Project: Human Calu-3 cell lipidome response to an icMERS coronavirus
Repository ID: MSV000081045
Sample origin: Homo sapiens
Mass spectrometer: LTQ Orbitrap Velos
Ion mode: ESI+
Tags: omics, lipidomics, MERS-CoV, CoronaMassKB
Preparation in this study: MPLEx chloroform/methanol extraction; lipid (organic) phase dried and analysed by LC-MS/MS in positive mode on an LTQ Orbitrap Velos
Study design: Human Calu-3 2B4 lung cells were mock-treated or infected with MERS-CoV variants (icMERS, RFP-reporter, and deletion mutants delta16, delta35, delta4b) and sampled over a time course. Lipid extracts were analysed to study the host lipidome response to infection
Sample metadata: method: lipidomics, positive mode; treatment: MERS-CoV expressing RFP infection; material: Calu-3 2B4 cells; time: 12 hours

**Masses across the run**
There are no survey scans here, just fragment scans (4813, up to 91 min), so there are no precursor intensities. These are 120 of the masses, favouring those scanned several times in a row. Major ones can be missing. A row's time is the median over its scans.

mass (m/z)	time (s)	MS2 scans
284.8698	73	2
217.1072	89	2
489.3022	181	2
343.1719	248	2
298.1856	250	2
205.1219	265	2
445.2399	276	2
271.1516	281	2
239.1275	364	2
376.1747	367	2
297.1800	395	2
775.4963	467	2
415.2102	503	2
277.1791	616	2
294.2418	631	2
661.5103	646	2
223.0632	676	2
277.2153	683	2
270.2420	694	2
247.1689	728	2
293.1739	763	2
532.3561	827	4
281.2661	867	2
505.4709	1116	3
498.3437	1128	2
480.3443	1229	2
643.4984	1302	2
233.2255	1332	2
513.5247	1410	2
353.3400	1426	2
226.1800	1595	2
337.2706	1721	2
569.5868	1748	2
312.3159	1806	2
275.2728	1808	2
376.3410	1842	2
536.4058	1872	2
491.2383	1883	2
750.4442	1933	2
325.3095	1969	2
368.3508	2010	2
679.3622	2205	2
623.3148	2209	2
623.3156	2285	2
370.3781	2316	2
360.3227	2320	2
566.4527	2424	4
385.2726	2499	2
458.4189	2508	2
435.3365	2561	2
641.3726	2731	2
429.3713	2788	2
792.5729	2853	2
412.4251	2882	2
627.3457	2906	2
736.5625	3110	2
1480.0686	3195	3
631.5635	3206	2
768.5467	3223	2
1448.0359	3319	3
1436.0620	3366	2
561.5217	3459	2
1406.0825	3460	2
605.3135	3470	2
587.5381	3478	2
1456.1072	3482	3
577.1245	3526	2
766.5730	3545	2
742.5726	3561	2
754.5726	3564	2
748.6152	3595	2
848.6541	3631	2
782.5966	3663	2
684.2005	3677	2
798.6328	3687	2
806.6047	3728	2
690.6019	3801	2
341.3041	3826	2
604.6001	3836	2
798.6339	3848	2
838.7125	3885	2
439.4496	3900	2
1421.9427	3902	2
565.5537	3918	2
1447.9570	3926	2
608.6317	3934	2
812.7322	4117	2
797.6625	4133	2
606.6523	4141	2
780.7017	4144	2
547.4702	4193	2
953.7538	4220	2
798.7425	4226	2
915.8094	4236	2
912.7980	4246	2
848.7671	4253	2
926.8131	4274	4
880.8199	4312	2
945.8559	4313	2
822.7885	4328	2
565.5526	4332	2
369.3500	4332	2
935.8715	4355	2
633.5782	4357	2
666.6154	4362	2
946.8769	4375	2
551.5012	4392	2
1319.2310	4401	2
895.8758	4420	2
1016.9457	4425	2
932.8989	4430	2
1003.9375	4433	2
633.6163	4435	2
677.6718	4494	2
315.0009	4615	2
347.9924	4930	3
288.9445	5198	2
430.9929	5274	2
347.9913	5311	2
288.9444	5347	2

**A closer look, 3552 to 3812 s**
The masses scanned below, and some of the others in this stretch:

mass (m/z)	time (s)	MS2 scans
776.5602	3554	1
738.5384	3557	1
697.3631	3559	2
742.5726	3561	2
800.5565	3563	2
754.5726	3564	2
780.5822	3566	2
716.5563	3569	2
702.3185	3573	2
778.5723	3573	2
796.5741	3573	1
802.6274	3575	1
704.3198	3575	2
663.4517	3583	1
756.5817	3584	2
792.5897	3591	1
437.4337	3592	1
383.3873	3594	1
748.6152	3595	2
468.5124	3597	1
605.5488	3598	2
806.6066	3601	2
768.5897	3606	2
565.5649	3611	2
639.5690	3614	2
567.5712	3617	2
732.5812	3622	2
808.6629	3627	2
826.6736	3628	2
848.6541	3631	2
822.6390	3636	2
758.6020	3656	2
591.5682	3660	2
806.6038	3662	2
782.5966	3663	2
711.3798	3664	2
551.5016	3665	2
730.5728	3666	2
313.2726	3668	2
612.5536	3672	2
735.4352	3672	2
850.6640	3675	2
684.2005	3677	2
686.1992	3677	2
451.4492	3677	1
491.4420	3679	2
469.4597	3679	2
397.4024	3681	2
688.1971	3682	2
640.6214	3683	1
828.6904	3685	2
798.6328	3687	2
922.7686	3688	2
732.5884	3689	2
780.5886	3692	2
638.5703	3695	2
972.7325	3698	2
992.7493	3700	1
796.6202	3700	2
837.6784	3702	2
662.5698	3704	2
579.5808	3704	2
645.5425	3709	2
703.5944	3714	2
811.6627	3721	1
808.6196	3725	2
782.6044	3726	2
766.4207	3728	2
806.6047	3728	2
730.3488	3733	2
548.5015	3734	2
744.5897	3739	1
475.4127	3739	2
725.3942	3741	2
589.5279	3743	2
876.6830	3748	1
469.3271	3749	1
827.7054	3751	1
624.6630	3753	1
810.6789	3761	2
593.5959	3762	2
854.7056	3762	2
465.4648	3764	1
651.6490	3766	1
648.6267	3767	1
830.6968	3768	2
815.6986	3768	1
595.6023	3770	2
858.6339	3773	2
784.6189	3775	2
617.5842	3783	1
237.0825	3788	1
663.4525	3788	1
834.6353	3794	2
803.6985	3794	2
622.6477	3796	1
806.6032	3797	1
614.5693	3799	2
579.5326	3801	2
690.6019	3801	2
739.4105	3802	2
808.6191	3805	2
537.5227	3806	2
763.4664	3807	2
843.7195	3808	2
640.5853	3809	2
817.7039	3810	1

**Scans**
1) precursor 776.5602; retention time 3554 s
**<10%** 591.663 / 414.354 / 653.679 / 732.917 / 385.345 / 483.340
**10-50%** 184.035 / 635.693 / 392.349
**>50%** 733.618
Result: Tentative composition C45H79NO7P+. This scan alone may not settle the call. Some main peaks are unassigned, so the spectrum may be mixed.

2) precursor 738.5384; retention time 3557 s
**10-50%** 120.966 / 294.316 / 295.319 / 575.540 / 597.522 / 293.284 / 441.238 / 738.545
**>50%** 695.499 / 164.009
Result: Likely formula C40H78NO7P ([M+Na]+, ion C40H78NNaO7P+). This scan alone may not settle the call. (p = 0.79).
Peaks:
m/z 164.009 C2H8NNaO4P+
m/z 293.284 C20H37O+
m/z 294.316 C20H40N+
m/z 441.238 C21H39NaO6P+
m/z 597.522 C38H70NaO3+
m/z 695.499 C38H73NaO7P+ (loss of C2H5N)
m/z 738.545 precursor

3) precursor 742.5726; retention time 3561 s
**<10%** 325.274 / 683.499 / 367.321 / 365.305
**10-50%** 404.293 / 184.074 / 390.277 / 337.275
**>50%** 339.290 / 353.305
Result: Tentative composition C42H81NO7P+.
Peaks:
m/z 184.074 C5H15NO4P+
m/z 325.274 C20H37O3+
m/z 337.275 C21H37O3+
m/z 339.290 C21H39O3+
m/z 353.305 C22H41O3+
m/z 367.321 C23H43O3+
m/z 404.293 C21H43NO4P+
m/z 683.499 C39H72O7P+ (loss of C3H9N)

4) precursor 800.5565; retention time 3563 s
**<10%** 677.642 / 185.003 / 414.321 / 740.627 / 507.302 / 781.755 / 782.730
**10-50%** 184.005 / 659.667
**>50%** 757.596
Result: Tentative composition C45H80NNaO7P+. This scan alone may not settle the call. Some main peaks are unassigned, so the spectrum may be mixed.

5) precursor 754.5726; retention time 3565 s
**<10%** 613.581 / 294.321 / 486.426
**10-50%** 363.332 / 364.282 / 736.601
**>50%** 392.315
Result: Tentative composition C43H81NO7P+. (p = 0.79). Likely class: Glycerophospholipids. This scan alone may not settle the call.
Peaks:
m/z 392.315 C24H42NO3+

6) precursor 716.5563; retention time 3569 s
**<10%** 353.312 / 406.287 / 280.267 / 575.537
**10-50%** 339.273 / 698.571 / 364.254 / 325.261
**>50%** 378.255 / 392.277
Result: Tentative composition C40H79NO7P+. (p = 0.72) Likely class: Glycerophospholipids.

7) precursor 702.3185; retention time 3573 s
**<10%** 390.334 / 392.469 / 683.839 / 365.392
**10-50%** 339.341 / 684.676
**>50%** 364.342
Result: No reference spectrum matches. No formula scored well.

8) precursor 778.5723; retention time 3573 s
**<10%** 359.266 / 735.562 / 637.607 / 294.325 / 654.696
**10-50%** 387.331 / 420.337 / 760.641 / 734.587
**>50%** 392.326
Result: Tentative composition C45H81NO7P+. This scan alone may not settle the call.

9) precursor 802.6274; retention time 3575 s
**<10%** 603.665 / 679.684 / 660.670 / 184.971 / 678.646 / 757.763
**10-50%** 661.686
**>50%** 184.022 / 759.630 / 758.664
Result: Tentative composition C45H89NO8P+. This scan alone may not settle the call.

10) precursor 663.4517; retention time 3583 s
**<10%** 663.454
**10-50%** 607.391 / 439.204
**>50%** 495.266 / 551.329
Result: [M+H]+ of C42H63O4P; probably Tris(2,4-di-tert-butylphenyl)phosphate, CC(C)(C)c1ccc(OP(=O)(Oc2ccc(C(C)(C)C)cc2C(C)(C)C)Oc2ccc(C(C)(C)C)cc2C(C)(C)C)c(C(C)(C)C)c1 or a near isomer. (p = 0.75). Likely class: Organic phosphoric acids and derivatives.
Ranked candidates for C42H63O4P [M+H]+:
Tris(2,4-di-tert-butylphenyl)phosphate, CC(C)(C)c1ccc(OP(=O)(Oc2ccc(C(C)(C)C)cc2C(C)(C)C)Oc2ccc(C(C)(C)C)cc2C(C)(C)C)c(C(C)(C)C)c1 40%
tris(3,5-ditert-butylphenyl) phosphate, CC(C)(C)c1cc(OP(=O)(Oc2cc(C(C)(C)C)cc(C(C)(C)C)c2)Oc2cc(C(C)(C)C)cc(C(C)(C)C)c2)cc(C(C)(C)C)c1 4%
none of these 56%
Peaks:
m/z 439.204 C26H32O4P+
m/z 495.266 C30H40O4P+
m/z 551.329 C34H48O4P+
m/z 607.391 C38H56O4P+ (loss of C4H8)
m/z 663.454 precursor

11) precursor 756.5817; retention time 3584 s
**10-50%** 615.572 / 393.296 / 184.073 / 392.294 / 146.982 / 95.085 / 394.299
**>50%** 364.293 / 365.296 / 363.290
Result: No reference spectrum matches. No formula scored well. Low-mass fragments fit 95.085 C7H11+.

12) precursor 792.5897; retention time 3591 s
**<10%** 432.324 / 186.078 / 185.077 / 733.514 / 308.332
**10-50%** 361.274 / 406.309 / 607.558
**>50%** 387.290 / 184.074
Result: Tentative composition C46H83NO7P+. (p = 0.80). Likely class: Glycerophospholipids.
Peaks:
m/z 184.074 C5H15NO4P+
m/z 308.332 C21H42N+
m/z 361.274 C23H37O3+
m/z 387.290 C25H39O3+
m/z 406.309 C21H45NO4P+
m/z 432.324 C23H47NO4P+
m/z 733.514 C43H74O7P+ (loss of C3H9N)

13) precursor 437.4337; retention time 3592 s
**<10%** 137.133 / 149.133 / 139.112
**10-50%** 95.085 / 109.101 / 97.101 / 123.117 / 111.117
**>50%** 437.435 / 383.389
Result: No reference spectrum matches. Formula candidates: C29H57O2+, score 0.89. If C29H57O2+: peaks explained: 383.389 C25H51O2+, 149.133 C11H17+, 139.112 C9H15O+, 137.133 C10H17+, 123.117 C9H15+, 111.117 C8H15+, 109.101 C8H13+, 97.101 C7H13+, 95.085 C7H11+.

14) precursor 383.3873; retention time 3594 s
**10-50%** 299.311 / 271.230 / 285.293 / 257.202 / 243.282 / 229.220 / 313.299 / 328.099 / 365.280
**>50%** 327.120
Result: Tentative composition C25H51O2+. Some main peaks are unassigned, so the spectrum may be mixed.

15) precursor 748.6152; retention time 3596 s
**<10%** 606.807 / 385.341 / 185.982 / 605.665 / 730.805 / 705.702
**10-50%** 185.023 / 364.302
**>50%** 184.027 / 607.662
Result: The ion is C42H87NO7P+. This scan alone may not settle the call.

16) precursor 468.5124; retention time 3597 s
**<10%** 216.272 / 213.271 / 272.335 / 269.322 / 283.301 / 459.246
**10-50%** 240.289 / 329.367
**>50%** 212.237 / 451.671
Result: Tentative composition C31H66NO+.

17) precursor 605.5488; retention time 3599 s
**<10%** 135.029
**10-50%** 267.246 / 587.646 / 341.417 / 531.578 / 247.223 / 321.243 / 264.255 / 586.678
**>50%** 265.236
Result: The ion is C39H73O4+. This scan alone may not settle the call.

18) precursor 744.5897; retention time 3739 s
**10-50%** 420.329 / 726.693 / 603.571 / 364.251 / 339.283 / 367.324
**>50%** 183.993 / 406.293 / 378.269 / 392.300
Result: Tentative composition C42H83NO7P+. This scan alone may not settle the call.

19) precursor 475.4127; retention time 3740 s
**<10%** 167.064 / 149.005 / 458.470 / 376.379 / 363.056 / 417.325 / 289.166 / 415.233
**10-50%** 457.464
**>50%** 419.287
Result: Tentative composition C31H55O3+. This scan alone may not settle the call. Some main peaks are unassigned, so the spectrum may be mixed.

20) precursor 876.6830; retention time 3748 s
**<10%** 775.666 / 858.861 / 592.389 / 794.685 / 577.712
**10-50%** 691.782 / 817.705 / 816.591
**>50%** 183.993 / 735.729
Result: Tentative composition C52H95NO7P+. This scan alone may not settle the call.

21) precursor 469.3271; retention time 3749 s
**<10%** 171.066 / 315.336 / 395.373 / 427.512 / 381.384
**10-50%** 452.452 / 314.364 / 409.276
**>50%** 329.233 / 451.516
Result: Tentative composition C28H46NaO4+. This scan alone may not settle the call.

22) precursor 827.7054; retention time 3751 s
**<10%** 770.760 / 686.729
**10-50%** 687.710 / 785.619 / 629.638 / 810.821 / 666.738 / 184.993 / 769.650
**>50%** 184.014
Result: Tentative composition C48H95N2O8+. This ion alone may not settle the call.

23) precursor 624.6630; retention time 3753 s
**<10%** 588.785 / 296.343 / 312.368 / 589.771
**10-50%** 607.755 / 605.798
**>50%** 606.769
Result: The ion is C41H86NO2+. This scan alone may not settle the call.

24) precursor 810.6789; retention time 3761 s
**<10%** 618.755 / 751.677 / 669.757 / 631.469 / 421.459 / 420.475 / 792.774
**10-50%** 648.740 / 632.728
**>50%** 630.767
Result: The ion is C48H92NO8+. This scan alone may not settle the call. Some main peaks are unassigned, so the spectrum may be mixed.

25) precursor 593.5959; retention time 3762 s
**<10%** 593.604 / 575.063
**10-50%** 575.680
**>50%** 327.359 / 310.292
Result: Tentative composition C38H77N2O2+. This scan alone may not settle the call.

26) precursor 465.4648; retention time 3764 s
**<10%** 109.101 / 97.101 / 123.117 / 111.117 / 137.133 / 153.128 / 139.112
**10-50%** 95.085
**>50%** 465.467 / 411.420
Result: Tentative composition C31H61O2+. This ion alone may not settle the call. (p = 0.66).
Peaks:
m/z 95.085 C7H11+
m/z 97.101 C7H13+
m/z 109.101 C8H13+
m/z 111.117 C8H15+
m/z 123.117 C9H15+
m/z 137.133 C10H17+
m/z 139.112 C9H15O+
m/z 153.128 C10H17O+
m/z 411.420 C27H55O2+ (loss of C4H6)
m/z 465.467 precursor

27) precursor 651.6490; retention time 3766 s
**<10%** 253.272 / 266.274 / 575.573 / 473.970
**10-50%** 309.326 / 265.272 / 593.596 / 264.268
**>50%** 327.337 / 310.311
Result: Reads as inorganic or metal-containing ion. This scan alone may not settle the call. (p = 0.78)

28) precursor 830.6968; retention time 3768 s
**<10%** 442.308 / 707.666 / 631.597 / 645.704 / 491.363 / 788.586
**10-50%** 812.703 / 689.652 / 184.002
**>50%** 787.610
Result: The ion is C48H97NO7P+. This scan alone may not settle the call. Some main peaks are unassigned, so the spectrum may be mixed.

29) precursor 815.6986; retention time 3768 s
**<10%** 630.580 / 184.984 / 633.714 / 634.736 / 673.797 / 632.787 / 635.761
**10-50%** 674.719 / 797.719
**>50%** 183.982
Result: Tentative composition C47H96N2O6P+. Some main peaks are unassigned, so the spectrum may be mixed.

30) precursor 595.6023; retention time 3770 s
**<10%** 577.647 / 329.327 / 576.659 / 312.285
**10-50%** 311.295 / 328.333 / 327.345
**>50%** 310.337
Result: Tentative composition C38H77N2O2+. The selected precursor is its M+2 isotope peak.

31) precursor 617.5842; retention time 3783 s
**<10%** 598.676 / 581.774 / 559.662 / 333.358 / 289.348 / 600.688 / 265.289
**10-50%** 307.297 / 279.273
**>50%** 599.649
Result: Tentative composition C41H77O3+. This scan alone may not settle the call.

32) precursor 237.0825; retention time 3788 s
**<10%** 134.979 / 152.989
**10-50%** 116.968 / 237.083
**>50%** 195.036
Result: Reads as inorganic or metal-containing ion. (p = 0.93)

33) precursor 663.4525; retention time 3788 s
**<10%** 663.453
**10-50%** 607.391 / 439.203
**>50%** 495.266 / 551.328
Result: [M+H]+ of C42H63O4P; probably Tris(2,4-di-tert-butylphenyl)phosphate, CC(C)(C)c1ccc(OP(=O)(Oc2ccc(C(C)(C)C)cc2C(C)(C)C)Oc2ccc(C(C)(C)C)cc2C(C)(C)C)c(C(C)(C)C)c1 or a near isomer. (p = 0.75). Likely class: Organic phosphoric acids and derivatives.
Ranked candidates for C42H63O4P [M+H]+:
Tris(2,4-di-tert-butylphenyl)phosphate, CC(C)(C)c1ccc(OP(=O)(Oc2ccc(C(C)(C)C)cc2C(C)(C)C)Oc2ccc(C(C)(C)C)cc2C(C)(C)C)c(C(C)(C)C)c1 40%
tris(3,5-ditert-butylphenyl) phosphate, CC(C)(C)c1cc(OP(=O)(Oc2cc(C(C)(C)C)cc(C(C)(C)C)c2)Oc2cc(C(C)(C)C)cc(C(C)(C)C)c2)cc(C(C)(C)C)c1 4%
none of these 56%
Peaks:
m/z 439.203 C26H32O4P+
m/z 495.266 C30H40O4P+
m/z 551.328 C34H48O4P+
m/z 607.391 C38H56O4P+ (loss of C4H8)
m/z 663.453 precursor

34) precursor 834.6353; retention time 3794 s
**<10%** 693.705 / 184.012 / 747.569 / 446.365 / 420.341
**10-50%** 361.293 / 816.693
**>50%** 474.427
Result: The ion is C49H89NO7P+. This scan alone may not settle the call.

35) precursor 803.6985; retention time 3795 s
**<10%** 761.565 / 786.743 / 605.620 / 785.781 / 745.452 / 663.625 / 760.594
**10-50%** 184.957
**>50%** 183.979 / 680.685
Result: Tentative composition C46H96N2O6P+.

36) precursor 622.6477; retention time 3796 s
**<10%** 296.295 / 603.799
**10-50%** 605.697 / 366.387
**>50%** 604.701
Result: Tentative composition C41H84NO2+.

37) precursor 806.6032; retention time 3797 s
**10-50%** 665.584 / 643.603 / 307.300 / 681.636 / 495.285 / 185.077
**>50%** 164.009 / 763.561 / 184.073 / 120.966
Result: Tentative composition C45H86NNaO7P+. (p = 0.65). Likely class: Glycerophospholipids.
Peaks:
m/z 164.009 C2H8NNaO4P+
m/z 307.300 C21H39O+
m/z 495.285 C25H45NaO6P+
m/z 665.584 C43H78NaO3+
m/z 763.561 C43H81NaO7P+ (loss of C2H5N)

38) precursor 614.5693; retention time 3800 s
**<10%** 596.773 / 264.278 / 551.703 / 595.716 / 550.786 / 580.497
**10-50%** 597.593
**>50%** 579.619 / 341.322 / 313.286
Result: Tentative composition C37H76NO5+. This scan alone may not settle the call. Some main peaks are unassigned, so the spectrum may be mixed.

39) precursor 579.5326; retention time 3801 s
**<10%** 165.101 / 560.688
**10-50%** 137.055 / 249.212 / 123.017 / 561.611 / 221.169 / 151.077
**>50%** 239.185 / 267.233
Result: The ion is C37H71O4+. This scan alone may not settle the call.

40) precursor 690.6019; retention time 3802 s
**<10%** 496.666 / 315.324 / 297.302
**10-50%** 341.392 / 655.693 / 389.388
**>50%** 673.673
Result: The ion is C43H80NO5+. This scan alone may not settle the call. Some main peaks are unassigned, so the spectrum may be mixed.

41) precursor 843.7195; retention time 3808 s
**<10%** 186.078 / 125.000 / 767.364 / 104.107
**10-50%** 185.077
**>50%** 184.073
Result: Probably SM 44:2;O2, C49H97N2O6P, as [M+H]+. The selected precursor is its M+2 isotope peak. (p = 0.78)

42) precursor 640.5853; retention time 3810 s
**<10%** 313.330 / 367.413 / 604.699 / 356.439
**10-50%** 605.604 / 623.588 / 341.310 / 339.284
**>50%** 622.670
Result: Tentative composition C39H78NO5+. This scan alone may not settle the call. Some main peaks are unassigned, so the spectrum may be mixed.

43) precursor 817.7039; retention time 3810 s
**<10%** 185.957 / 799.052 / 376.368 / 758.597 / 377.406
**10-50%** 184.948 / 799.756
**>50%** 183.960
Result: Tentative composition C47H96N2O6P+. The selected precursor is its M+2 isotope peak.

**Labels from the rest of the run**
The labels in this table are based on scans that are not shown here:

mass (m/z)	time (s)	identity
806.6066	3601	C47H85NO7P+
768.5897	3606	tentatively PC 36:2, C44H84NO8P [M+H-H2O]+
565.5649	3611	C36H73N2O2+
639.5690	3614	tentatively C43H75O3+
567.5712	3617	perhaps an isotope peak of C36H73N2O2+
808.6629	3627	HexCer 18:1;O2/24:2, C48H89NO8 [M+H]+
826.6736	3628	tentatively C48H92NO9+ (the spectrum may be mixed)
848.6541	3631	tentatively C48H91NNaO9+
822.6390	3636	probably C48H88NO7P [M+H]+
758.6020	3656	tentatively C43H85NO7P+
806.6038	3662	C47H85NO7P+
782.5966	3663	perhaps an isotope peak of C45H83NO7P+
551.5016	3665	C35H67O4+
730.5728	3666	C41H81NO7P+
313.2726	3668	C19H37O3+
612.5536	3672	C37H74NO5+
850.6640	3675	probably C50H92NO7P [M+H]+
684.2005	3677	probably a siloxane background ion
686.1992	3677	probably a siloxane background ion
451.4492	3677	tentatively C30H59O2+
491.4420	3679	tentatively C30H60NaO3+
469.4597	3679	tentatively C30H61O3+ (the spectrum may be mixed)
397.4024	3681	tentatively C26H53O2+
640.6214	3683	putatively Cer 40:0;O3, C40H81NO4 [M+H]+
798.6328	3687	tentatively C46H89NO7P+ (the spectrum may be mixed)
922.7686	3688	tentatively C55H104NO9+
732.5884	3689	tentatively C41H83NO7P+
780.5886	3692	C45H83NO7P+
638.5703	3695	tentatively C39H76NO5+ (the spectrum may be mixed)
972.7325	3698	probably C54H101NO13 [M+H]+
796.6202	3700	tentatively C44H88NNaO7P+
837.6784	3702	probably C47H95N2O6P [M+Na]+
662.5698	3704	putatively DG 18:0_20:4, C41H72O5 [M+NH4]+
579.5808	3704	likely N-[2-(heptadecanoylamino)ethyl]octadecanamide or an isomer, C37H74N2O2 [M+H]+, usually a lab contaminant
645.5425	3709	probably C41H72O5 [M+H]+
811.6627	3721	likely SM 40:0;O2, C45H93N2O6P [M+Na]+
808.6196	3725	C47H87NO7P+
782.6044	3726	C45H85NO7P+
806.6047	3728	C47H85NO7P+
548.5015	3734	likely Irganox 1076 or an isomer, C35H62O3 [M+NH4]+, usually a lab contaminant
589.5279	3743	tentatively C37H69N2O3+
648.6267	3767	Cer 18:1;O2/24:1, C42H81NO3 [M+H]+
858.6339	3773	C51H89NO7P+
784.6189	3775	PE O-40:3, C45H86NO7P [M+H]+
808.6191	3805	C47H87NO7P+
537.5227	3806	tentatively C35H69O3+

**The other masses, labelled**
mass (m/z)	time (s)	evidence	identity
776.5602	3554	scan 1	tentatively C45H79NO7P+ (the spectrum may be mixed)
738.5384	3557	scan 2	probably C40H78NO7P [M+Na]+
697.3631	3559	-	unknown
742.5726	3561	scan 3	tentatively C42H81NO7P+
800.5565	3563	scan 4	tentatively C45H80NNaO7P+ (the spectrum may be mixed)
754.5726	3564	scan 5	tentatively C43H81NO7P+
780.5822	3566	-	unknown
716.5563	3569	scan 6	tentatively C40H79NO7P+
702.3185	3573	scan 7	unknown
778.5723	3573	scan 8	tentatively C45H81NO7P+
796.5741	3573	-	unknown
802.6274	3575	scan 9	tentatively C45H89NO8P+
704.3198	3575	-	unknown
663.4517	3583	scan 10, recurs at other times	likely Tris(2,4-di-tert-butylphenyl)phosphate or an isomer, C42H63O4P [M+H]+, usually a lab contaminant (perhaps background, or a peak's tail)
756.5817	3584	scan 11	unknown
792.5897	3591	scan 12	tentatively C46H83NO7P+
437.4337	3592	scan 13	unknown
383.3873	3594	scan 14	tentatively C25H51O2+ (the spectrum may be mixed)
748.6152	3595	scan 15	probably C42H87NO7P+
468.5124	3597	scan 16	tentatively C31H66NO+
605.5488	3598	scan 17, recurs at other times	probably C39H73O4+ (perhaps background, or a peak's tail)
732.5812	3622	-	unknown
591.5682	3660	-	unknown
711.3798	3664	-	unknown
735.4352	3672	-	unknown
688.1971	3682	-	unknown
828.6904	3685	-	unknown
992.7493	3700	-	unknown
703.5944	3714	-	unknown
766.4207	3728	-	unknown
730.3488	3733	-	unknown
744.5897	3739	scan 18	tentatively C42H83NO7P+
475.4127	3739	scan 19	tentatively C31H55O3+ (the spectrum may be mixed)
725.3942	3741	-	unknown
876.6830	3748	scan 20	tentatively C52H95NO7P+
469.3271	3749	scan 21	tentatively C28H46NaO4+
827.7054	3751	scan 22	tentatively C48H95N2O8+
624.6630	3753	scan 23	probably C41H86NO2+
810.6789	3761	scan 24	probably C48H92NO8+ (the spectrum may be mixed)
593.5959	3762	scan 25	tentatively C38H77N2O2+
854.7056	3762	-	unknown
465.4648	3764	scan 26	tentatively C31H61O2+
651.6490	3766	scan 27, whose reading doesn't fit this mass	unknown
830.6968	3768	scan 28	probably C48H97NO7P+ (the spectrum may be mixed)
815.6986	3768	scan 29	tentatively C47H96N2O6P+ (the spectrum may be mixed)
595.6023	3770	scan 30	perhaps an isotope peak of C38H77N2O2+
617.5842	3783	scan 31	tentatively C41H77O3+
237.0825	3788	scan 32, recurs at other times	probably an inorganic or metal-containing ion (perhaps background, or a peak's tail)
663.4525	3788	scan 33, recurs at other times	likely Tris(2,4-di-tert-butylphenyl)phosphate or an isomer, C42H63O4P [M+H]+, usually a lab contaminant (perhaps background, or a peak's tail)
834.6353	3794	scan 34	probably C49H89NO7P+
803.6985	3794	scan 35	tentatively C46H96N2O6P+
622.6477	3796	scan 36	tentatively C41H84NO2+
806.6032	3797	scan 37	tentatively C45H86NNaO7P+
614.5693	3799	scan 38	tentatively C37H76NO5+ (the spectrum may be mixed)
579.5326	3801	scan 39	probably C37H71O4+
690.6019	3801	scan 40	probably C43H80NO5+ (the spectrum may be mixed)
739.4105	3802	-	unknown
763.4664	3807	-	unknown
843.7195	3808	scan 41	perhaps an isotope peak of C49H98N2O6P+
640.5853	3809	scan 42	tentatively C39H78NO5+ (the spectrum may be mixed)
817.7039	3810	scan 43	perhaps an isotope peak of C47H96N2O6P+